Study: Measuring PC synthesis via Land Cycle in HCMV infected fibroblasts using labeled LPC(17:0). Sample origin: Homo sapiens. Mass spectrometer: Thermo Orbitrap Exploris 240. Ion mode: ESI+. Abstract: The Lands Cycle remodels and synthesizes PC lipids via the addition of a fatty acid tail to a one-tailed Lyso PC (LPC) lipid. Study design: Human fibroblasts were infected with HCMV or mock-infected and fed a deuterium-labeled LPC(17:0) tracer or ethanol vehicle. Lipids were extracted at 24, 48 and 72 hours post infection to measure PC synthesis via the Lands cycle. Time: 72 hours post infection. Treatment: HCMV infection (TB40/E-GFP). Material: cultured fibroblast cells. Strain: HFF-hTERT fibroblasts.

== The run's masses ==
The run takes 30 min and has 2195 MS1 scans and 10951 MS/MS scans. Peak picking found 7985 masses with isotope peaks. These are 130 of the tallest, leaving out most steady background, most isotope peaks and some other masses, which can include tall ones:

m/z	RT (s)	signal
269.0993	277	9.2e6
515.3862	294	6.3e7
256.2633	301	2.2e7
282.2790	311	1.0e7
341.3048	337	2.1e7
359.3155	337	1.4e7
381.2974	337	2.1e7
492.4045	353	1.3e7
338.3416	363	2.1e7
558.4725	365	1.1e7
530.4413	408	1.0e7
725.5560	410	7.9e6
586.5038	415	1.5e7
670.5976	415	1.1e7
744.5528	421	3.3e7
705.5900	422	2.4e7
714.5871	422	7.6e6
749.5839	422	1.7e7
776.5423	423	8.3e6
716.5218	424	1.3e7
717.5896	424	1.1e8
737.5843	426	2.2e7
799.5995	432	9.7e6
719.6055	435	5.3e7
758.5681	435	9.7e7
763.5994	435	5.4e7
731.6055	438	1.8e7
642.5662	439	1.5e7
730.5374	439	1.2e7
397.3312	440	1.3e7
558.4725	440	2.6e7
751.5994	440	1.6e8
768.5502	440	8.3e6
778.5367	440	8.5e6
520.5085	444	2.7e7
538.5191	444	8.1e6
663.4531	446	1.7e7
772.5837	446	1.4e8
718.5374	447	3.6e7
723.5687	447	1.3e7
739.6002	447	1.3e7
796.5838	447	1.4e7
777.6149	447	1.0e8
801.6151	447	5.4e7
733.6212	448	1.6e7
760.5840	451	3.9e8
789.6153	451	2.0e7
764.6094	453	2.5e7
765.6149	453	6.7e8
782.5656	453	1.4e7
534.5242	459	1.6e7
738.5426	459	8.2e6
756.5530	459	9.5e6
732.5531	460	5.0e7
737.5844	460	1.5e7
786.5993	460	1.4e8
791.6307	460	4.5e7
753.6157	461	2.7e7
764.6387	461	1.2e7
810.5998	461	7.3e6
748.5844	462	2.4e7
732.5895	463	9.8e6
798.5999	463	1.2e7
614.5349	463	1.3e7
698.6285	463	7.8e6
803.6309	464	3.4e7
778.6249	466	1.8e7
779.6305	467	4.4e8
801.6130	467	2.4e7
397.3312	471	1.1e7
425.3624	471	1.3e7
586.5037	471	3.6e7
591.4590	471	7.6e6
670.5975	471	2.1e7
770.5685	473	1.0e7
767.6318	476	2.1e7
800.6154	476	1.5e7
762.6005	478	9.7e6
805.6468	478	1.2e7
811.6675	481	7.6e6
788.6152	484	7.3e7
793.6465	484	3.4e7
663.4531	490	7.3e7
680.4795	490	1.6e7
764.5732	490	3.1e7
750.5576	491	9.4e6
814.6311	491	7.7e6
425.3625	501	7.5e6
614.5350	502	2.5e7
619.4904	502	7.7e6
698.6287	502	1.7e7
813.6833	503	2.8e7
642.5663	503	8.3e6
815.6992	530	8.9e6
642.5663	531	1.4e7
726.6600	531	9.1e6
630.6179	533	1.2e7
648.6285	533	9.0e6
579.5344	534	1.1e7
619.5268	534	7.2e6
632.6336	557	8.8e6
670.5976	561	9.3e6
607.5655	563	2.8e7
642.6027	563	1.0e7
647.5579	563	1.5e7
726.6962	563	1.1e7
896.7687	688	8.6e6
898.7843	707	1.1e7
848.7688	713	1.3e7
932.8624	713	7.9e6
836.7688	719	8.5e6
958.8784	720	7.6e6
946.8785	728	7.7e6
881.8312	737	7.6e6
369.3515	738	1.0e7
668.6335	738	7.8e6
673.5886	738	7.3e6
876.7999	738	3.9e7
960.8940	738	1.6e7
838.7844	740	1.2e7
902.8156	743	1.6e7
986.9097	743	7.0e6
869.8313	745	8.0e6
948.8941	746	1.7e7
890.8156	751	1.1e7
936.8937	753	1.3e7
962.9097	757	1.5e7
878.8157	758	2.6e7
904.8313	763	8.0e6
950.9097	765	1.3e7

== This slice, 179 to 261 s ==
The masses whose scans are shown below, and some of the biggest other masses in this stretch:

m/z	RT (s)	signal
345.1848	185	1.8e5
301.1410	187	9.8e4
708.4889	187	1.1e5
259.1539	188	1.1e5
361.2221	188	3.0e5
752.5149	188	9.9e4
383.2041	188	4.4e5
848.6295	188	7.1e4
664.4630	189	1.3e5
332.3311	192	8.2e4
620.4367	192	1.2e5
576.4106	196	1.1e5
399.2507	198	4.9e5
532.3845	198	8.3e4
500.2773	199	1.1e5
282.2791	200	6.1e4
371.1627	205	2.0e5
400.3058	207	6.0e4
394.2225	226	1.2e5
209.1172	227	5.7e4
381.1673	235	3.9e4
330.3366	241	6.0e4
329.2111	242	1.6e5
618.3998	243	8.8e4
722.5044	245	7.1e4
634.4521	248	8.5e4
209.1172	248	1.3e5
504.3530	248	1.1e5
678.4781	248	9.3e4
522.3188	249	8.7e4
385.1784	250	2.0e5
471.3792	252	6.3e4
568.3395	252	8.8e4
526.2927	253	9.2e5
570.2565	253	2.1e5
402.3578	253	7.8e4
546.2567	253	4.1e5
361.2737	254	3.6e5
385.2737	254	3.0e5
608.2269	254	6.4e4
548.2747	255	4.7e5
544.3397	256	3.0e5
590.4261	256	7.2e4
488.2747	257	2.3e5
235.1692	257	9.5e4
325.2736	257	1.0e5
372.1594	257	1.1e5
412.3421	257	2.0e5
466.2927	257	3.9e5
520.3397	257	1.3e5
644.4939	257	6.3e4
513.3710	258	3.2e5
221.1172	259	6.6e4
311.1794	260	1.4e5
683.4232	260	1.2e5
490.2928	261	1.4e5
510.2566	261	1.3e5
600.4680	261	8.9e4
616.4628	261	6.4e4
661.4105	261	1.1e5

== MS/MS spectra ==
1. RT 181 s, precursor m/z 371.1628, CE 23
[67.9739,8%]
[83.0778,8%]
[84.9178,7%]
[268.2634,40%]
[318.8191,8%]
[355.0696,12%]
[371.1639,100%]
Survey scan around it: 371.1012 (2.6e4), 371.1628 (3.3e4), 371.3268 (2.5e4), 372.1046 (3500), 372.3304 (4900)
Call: Likely siloxane background ion. A better scan would help confirm this. The spectrum may be mixed.

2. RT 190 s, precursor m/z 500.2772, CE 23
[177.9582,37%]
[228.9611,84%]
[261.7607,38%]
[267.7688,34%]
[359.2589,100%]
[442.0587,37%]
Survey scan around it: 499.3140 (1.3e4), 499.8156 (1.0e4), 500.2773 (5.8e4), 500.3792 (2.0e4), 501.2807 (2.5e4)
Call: Fragments are those of a lysophosphatidylethanolamine. Mass fits LPE 20:5, C25H42NO7P, as [M+H]+. The chain is known only by its carbons and double bonds.
Peak formulas, by exact mass: 359.2589: C23H35O3+ (loss of C2H8NO4P)

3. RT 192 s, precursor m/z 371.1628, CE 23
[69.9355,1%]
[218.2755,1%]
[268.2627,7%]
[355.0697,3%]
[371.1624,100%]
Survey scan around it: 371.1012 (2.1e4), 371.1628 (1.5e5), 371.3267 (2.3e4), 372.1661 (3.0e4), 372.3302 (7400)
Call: Likely siloxane background ion. A better scan would help confirm this.

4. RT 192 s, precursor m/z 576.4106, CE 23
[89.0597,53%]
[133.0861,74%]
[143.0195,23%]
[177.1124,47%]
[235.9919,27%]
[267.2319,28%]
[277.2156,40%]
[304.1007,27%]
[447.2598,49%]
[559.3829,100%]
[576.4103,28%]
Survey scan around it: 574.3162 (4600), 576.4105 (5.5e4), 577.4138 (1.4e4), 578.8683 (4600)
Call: Likely Anapoe-X-114, CC(C)(C)CC(C)(C)c1ccc(OCCOCCOCCOCCOCCOCCOCCOCCO)cc1 (C30H54O9, [M+NH4]+). Likely class: Benzene and substituted derivatives.
Ranked candidates for C30H54O9 [M+NH4]+: Anapoe-X-114, CC(C)(C)CC(C)(C)c1ccc(OCCOCCOCCOCCOCCOCCOCCOCCO)cc1 (71%); CCCCCCCCc1ccc(OCCOCCOCCOCCOCCOCCOCCOCCO)cc1 (5%); none of these (24%)
Peak formulas, by exact mass: 576.4103: C30H58NO9+ (precursor); 559.3829: C30H55O9+ (loss of NH3); 447.2598: C22H39O9+ (loss of C8H19N); 277.2156: C18H29O2+; 267.2319: C17H31O2+; 177.1124: C8H17O4+; 133.0861: C6H13O3+; 89.0597: C4H9O2+

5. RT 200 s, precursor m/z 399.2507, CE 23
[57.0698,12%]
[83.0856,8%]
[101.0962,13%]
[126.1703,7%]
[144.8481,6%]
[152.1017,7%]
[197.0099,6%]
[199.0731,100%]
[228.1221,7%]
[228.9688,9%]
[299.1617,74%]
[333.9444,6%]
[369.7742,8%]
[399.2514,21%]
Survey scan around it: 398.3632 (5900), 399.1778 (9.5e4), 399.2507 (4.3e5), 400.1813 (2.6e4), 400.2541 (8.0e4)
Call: [M+H]+ of Tri(butoxyethyl)phosphate (C18H39O7P); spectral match. CCCCOCCOP(=O)(OCCOCCCC)OCCOCCCC.
Peak formulas, by exact mass: 399.2514: C18H40O7P+ (precursor); 299.1617: C12H28O6P+ (loss of C6H12O); 199.0731: C6H16O5P+; 101.0962: C6H13O+; 83.0856: C6H11+; 57.0698: C4H9+

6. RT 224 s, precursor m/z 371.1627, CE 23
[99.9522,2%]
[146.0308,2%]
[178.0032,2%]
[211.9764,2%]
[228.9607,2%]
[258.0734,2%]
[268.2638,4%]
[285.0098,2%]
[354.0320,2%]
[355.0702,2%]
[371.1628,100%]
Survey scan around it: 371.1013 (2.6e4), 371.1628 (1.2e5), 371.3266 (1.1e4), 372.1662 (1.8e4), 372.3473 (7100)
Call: Likely siloxane background ion. A better scan would help confirm this.

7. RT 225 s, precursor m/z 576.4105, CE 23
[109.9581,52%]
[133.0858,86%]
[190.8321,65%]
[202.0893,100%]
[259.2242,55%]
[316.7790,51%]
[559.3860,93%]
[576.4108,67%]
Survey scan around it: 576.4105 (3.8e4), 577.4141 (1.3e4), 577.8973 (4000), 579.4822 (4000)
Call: The ion is C30H58NO9+. A better scan would help confirm this. Some main peaks are unassigned, so the spectrum may be mixed.

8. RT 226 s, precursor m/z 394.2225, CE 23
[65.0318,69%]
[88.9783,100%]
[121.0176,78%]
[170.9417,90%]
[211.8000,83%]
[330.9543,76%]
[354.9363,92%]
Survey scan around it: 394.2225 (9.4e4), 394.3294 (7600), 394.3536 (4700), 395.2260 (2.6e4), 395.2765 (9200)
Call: Ion formula probably C21H32NO6+. This ion alone may not settle the call. Some main peaks are unassigned, so the spectrum may be mixed.

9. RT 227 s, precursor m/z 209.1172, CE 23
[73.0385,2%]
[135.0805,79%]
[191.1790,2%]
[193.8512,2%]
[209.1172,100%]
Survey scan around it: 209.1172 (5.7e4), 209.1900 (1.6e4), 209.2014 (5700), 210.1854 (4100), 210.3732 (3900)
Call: Likely formula C12H16O3 ([M+H]+, ion C12H17O3+).
Ranked candidates for C12H16O3 [M+H]+: ethyl 2-(4-methoxyphenyl)propanoate, CCOC(=O)C(C)c1ccc(OC)cc1 (10%); none of these (90%)
Peak formulas, by exact mass: 209.1172: C12H17O3+ (precursor); 135.0805: C9H11O+ (loss of C3H6O2)

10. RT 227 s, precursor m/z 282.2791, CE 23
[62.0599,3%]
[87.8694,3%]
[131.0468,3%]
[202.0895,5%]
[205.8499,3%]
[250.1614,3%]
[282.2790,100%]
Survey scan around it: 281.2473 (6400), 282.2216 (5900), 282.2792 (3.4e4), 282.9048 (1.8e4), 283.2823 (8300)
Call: Ion formula probably C18H36NO+. A better scan would help confirm this.

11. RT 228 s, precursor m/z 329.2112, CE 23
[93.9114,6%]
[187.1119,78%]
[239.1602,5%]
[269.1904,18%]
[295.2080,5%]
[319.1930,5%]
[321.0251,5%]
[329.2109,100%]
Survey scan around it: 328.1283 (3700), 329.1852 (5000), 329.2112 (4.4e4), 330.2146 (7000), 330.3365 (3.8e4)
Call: Ion formula probably C21H29O3+.
Ranked candidates for C21H28O3 [M+H]+: CCc1c(C)ccc2c1C(=O)CC1C(C)(CC(=O)O)CCCC21C (14%); none of these (86%)
Peak formulas, by exact mass: 329.2109: C21H29O3+ (precursor); 269.1904: C19H25O+ (loss of C2H4O2); 187.1119: C13H15O+ (loss of C8H14O2)

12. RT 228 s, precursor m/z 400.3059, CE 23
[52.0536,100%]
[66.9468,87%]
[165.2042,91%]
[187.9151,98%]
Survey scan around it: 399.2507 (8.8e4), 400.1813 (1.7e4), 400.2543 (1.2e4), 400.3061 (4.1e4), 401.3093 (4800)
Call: Ion formula probably C22H42NO5+. A better scan would help confirm this.

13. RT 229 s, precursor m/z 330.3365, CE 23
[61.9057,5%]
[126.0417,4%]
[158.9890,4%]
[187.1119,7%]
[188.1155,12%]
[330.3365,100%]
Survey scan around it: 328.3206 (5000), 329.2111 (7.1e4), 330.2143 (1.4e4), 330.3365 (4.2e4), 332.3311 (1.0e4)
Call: Ion formula probably C20H44NO2+.

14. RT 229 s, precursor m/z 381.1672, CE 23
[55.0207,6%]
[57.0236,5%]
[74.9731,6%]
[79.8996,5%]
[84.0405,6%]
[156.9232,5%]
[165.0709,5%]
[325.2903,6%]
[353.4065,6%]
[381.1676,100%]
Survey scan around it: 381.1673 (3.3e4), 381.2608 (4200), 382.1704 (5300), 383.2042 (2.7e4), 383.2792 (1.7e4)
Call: Ion formula probably C21H26NaO5+. This ion alone may not settle the call.

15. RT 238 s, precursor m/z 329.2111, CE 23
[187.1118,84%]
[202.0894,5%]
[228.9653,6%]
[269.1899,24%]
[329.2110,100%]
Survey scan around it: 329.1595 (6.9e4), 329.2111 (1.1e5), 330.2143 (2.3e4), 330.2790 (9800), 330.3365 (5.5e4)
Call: Likely formula C21H28O3 ([M+H]+, ion C21H29O3+).
Ranked candidates for C21H28O3 [M+H]+: methyl 7-oxodehydroabietate, COC(=O)C1(C)CCCC2(C)c3ccc(C(C)C)cc3C(=O)CC12 (36%); COC(=O)C1(C)CCCC2(C)c3cc(O)c(C(C)C)cc3C=CC12 (13%); C=C(C)c1cc(O)cc2c1CCC1C(C)(C(=O)OC)CCCC21C (6%); none of these (45%)
Peak formulas, by exact mass: 329.2110: C21H29O3+ (precursor); 269.1899: C19H25O+ (loss of C2H4O2); 187.1118: C13H15O+ (loss of C8H14O2)

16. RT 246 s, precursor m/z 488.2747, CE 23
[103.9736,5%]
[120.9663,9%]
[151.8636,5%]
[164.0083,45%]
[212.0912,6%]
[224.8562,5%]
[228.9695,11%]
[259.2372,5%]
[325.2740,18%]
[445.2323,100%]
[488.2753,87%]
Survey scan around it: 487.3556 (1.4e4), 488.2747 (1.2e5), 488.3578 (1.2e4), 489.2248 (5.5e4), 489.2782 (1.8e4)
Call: Likely formula C22H44NO7P ([M+Na]+, ion C22H44NNaO7P+). Likely class: Glycerophospholipids.
Peak formulas, by exact mass: 488.2753: C22H44NNaO7P+ (precursor); 445.2323: C20H39NaO7P+ (loss of C2H5N); 325.2740: C20H37O3+ (loss of C2H7NNaO4P); 212.0912: C10H14NO4+; 164.0083: C2H8NNaO4P+

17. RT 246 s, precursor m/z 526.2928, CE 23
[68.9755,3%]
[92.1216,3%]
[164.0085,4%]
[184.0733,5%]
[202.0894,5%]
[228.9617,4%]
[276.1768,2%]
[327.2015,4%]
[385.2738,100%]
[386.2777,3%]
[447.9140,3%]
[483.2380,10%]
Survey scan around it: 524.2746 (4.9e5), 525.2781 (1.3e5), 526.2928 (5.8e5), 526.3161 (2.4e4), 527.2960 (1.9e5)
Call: The ion is C27H45NO7P+. Likely class: Glycerophospholipids.
Peak formulas, by exact mass: 483.2380: C24H38NO7P+•; 385.2738: C25H37O3+ (loss of C2H8NO4P); 184.0733: C5H15NO4P+

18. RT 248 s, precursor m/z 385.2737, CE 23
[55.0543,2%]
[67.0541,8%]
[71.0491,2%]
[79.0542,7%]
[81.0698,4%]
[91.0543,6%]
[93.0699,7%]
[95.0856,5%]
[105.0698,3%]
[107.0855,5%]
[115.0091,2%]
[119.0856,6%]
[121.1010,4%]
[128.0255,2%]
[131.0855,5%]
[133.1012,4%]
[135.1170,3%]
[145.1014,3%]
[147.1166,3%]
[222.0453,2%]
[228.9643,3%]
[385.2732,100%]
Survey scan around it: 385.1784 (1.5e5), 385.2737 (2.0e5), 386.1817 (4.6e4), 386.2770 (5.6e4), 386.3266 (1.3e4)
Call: Appears at about the same time as scan 17, which has this ion among its fragments, so it may be a piece formed before the scan. From this scan alone: The ion is C25H37O3+. May be an in-source fragment.
Peak formulas, by exact mass: 385.2732: C25H37O3+ (precursor); 147.1166: C11H15+; 145.1014: C11H13+; 135.1170: C10H15+; 133.1012: C10H13+; 131.0855: C10H11+; 121.1010: C9H13+; 119.0856: C9H11+; 107.0855: C8H11+; 105.0698: C8H9+; 95.0856: C7H11+; 93.0699: C7H9+; 91.0543: C7H7+; 81.0698: C6H9+; 79.0542: C6H7+; 71.0491: C4H7O+; 67.0541: C5H7+; 55.0543: C4H7+

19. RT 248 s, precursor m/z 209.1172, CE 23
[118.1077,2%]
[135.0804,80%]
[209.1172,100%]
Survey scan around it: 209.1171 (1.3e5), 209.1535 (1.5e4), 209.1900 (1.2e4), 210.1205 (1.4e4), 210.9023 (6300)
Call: The ion is C12H17O3+.
Peak formulas, by exact mass: 209.1172: C12H17O3+ (precursor); 135.0804: C9H11O+ (loss of C3H6O2)

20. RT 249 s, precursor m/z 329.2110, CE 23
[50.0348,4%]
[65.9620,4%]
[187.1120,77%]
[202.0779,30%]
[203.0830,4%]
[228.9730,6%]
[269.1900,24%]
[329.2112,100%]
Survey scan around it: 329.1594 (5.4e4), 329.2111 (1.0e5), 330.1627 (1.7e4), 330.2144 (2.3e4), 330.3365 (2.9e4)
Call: Likely formula C21H28O3 ([M+H]+, ion C21H29O3+). Likely class: Prenol lipids.
Ranked candidates for C21H28O3 [M+H]+: methyl 7-oxodehydroabietate, COC(=O)C1(C)CCCC2(C)c3ccc(C(C)C)cc3C(=O)CC12 (38%); COC(=O)C1(C)CCCC2(C)c3cc(O)c(C(C)C)cc3C=CC12 (9%); C=C(C)c1cc(O)cc2c1CCC1C(C)(C(=O)OC)CCCC21C (8%); none of these (45%)
Peak formulas, by exact mass: 329.2112: C21H29O3+ (precursor); 269.1900: C19H25O+ (loss of C2H4O2); 187.1120: C13H15O+ (loss of C8H14O2)

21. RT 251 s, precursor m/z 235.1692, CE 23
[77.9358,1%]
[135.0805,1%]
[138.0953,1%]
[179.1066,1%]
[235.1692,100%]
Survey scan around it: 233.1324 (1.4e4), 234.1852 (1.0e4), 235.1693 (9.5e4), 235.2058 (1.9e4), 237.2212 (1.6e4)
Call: The ion is C15H23O2+.
Ranked candidates for C15H22O2 [M+H]+: 1,2-dimethoxy-3,5-dimethyl-4-(3-methylbut-2-enyl)benzene, COc1cc(C)c(CC=C(C)C)c(C)c1OC (17%); none of these (83%)
Peak formulas, by exact mass: 235.1692: C15H23O2+ (precursor); 179.1066: C11H15O2+ (loss of C4H8); 135.0805: C9H11O+ (loss of C6H12O)

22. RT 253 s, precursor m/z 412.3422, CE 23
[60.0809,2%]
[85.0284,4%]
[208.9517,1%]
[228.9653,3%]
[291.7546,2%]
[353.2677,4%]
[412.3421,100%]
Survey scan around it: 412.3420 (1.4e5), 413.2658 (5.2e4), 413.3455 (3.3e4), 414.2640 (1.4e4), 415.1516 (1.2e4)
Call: [M+H]+ of CAR 17:1, C24H45NO4 (rule-based lipid annotation).
Peak formulas, by exact mass: 412.3421: C24H46NO4+ (precursor); 353.2677: C21H37O4+ (loss of C3H9N); 85.0284: C4H5O2+; 60.0809: C3H10N+

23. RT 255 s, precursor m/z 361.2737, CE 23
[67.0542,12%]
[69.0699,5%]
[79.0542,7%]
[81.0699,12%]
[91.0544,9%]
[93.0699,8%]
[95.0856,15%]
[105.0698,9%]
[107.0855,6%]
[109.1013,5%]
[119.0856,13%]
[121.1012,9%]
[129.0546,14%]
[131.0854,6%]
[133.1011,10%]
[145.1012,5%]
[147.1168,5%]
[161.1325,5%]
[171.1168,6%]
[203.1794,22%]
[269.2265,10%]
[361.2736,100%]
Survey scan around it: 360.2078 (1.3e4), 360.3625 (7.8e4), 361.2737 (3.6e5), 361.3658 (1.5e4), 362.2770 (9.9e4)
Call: The ion is C23H37O3+.
Peak formulas, by exact mass: 361.2736: C23H37O3+ (precursor); 269.2265: C20H29+ (loss of C3H8O3); 203.1794: C15H23+ (loss of C8H14O3); 171.1168: C13H15+ (loss of C10H22O3); 161.1325: C12H17+; 147.1168: C11H15+; 145.1012: C11H13+; 133.1011: C10H13+; 131.0854: C10H11+; 129.0546: C6H9O3+; 121.1012: C9H13+; 119.0856: C9H11+; 109.1013: C8H13+; 107.0855: C8H11+; 105.0698: C8H9+; 95.0856: C7H11+; 93.0699: C7H9+; 91.0544: C7H7+; 81.0699: C6H9+; 79.0542: C6H7+; 69.0699: C5H9+; 67.0542: C5H7+

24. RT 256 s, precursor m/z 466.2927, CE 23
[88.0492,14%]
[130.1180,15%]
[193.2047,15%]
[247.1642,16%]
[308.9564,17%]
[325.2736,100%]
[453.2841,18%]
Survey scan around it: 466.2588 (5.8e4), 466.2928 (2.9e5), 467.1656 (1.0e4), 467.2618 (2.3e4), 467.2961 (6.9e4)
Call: Elutes with scan 16, and the two masses fit one molecule, C22H44NO7P, as [M+Na]+ there and [M+H]+ here. Fragments are those of a lysophosphatidylethanolamine. Mass fits LPE 17:1, C22H44NO7P, as [M+H]+.
Peak formulas, by exact mass: 325.2736: C20H37O3+ (loss of C2H8NO4P)

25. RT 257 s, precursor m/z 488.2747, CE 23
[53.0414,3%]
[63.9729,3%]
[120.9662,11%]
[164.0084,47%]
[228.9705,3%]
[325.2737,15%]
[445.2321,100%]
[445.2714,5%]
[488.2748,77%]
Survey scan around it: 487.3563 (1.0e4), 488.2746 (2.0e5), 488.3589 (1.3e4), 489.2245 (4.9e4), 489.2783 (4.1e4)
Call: Comes out with scan 24, and the two masses fit one molecule, C22H44NO7P, as [M+H]+ there and [M+Na]+ here. So this ion is probably C22H44NNaO7P+.
Peak formulas, by exact mass: 488.2748: C22H44NNaO7P+ (precursor); 445.2321: C20H39NaO7P+ (loss of C2H5N); 325.2737: C20H37O3+ (loss of C2H7NNaO4P); 164.0084: C2H8NNaO4P+

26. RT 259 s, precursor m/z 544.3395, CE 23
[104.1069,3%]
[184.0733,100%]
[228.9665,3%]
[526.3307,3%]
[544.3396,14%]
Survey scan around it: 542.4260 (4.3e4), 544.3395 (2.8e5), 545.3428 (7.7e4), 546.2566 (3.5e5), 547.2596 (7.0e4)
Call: Lipid: LPC 20:4 (C28H50NO7P, [M+H]+).
Peak formulas, by exact mass: 544.3396: C28H51NO7P+ (precursor); 184.0733: C5H15NO4P+

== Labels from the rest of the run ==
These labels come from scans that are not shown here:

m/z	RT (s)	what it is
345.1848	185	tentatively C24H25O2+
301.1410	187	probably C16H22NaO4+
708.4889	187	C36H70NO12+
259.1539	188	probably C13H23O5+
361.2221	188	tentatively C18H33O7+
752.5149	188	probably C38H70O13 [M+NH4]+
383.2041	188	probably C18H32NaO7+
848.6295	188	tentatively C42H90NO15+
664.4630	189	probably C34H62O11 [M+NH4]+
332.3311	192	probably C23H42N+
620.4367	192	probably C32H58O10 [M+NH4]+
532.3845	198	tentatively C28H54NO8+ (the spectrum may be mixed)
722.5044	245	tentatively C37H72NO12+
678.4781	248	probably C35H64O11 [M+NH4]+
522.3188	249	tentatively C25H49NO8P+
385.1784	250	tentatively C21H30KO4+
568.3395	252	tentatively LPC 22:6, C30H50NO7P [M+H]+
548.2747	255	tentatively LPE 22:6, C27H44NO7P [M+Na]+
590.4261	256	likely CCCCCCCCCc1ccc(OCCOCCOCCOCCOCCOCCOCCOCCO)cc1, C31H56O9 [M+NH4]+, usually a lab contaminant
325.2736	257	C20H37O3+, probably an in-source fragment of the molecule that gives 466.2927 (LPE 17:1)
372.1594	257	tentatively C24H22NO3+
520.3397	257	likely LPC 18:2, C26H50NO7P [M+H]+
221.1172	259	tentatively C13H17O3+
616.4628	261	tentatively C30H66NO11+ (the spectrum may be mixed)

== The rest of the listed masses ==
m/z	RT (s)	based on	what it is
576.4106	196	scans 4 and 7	likely Anapoe-X-114, C30H54O9 [M+NH4]+, usually a lab contaminant
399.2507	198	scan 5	putatively Tri(butoxyethyl)phosphate, C18H39O7P [M+H]+, usually a lab contaminant
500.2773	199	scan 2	LPE 20:5, C25H42NO7P [M+H]+
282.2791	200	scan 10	tentatively C18H36NO+
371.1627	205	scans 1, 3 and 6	probably a siloxane background ion
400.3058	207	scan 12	tentatively C22H42NO5+
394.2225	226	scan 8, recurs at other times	tentatively C21H32NO6+ (the spectrum may be mixed) (perhaps background, or a peak's tail)
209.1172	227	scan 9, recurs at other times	probably C12H16O3 [M+H]+ (perhaps background, or a peak's tail)
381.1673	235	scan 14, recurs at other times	tentatively C21H26NaO5+ (perhaps background, or a peak's tail)
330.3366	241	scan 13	tentatively C20H44NO2+
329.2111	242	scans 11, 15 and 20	probably C21H28O3 [M+H]+
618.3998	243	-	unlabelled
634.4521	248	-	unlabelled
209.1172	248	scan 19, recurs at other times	C12H17O3+ (perhaps background, or a peak's tail)
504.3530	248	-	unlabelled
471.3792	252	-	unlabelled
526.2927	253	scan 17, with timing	probably [M+H]+ of the molecule that gives 548.2747 (tentatively LPE 22:6)
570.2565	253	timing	probably [M+2Na-H]+ of the molecule that gives 548.2747 (tentatively LPE 22:6)
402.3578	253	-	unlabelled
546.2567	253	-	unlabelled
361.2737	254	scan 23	C23H37O3+
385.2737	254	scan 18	C25H37O3+
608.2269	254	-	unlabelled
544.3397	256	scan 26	LPC 20:4, C28H50NO7P [M+H]+
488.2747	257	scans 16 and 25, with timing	probably [M+Na]+ of the molecule that gives 466.2927 (LPE 17:1)
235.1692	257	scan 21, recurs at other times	C15H23O2+ (perhaps background, or a peak's tail)
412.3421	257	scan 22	CAR 17:1, C24H45NO4 [M+H]+
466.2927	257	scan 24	LPE 17:1, C22H44NO7P [M+H]+
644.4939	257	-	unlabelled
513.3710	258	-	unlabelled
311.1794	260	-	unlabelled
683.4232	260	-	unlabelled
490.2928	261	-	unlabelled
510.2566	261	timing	probably [M+2Na-H]+ of the molecule that gives 466.2927 (LPE 17:1)
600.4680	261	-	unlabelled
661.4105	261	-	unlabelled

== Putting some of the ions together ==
- At 255 s, 3 masses probably come from one molecule, tentatively LPE 22:6 (C27H44NO7P): 548.2747 [M+Na]+, 526.2927 [M+H]+ and 570.2565 [M+2Na-H]+.
- At 257 s, 4 masses probably come from one molecule, LPE 17:1 (C22H44NO7P): 466.2927 [M+H]+, 488.2747 [M+Na]+, 510.2566 [M+2Na-H]+ and 325.2736 fragment.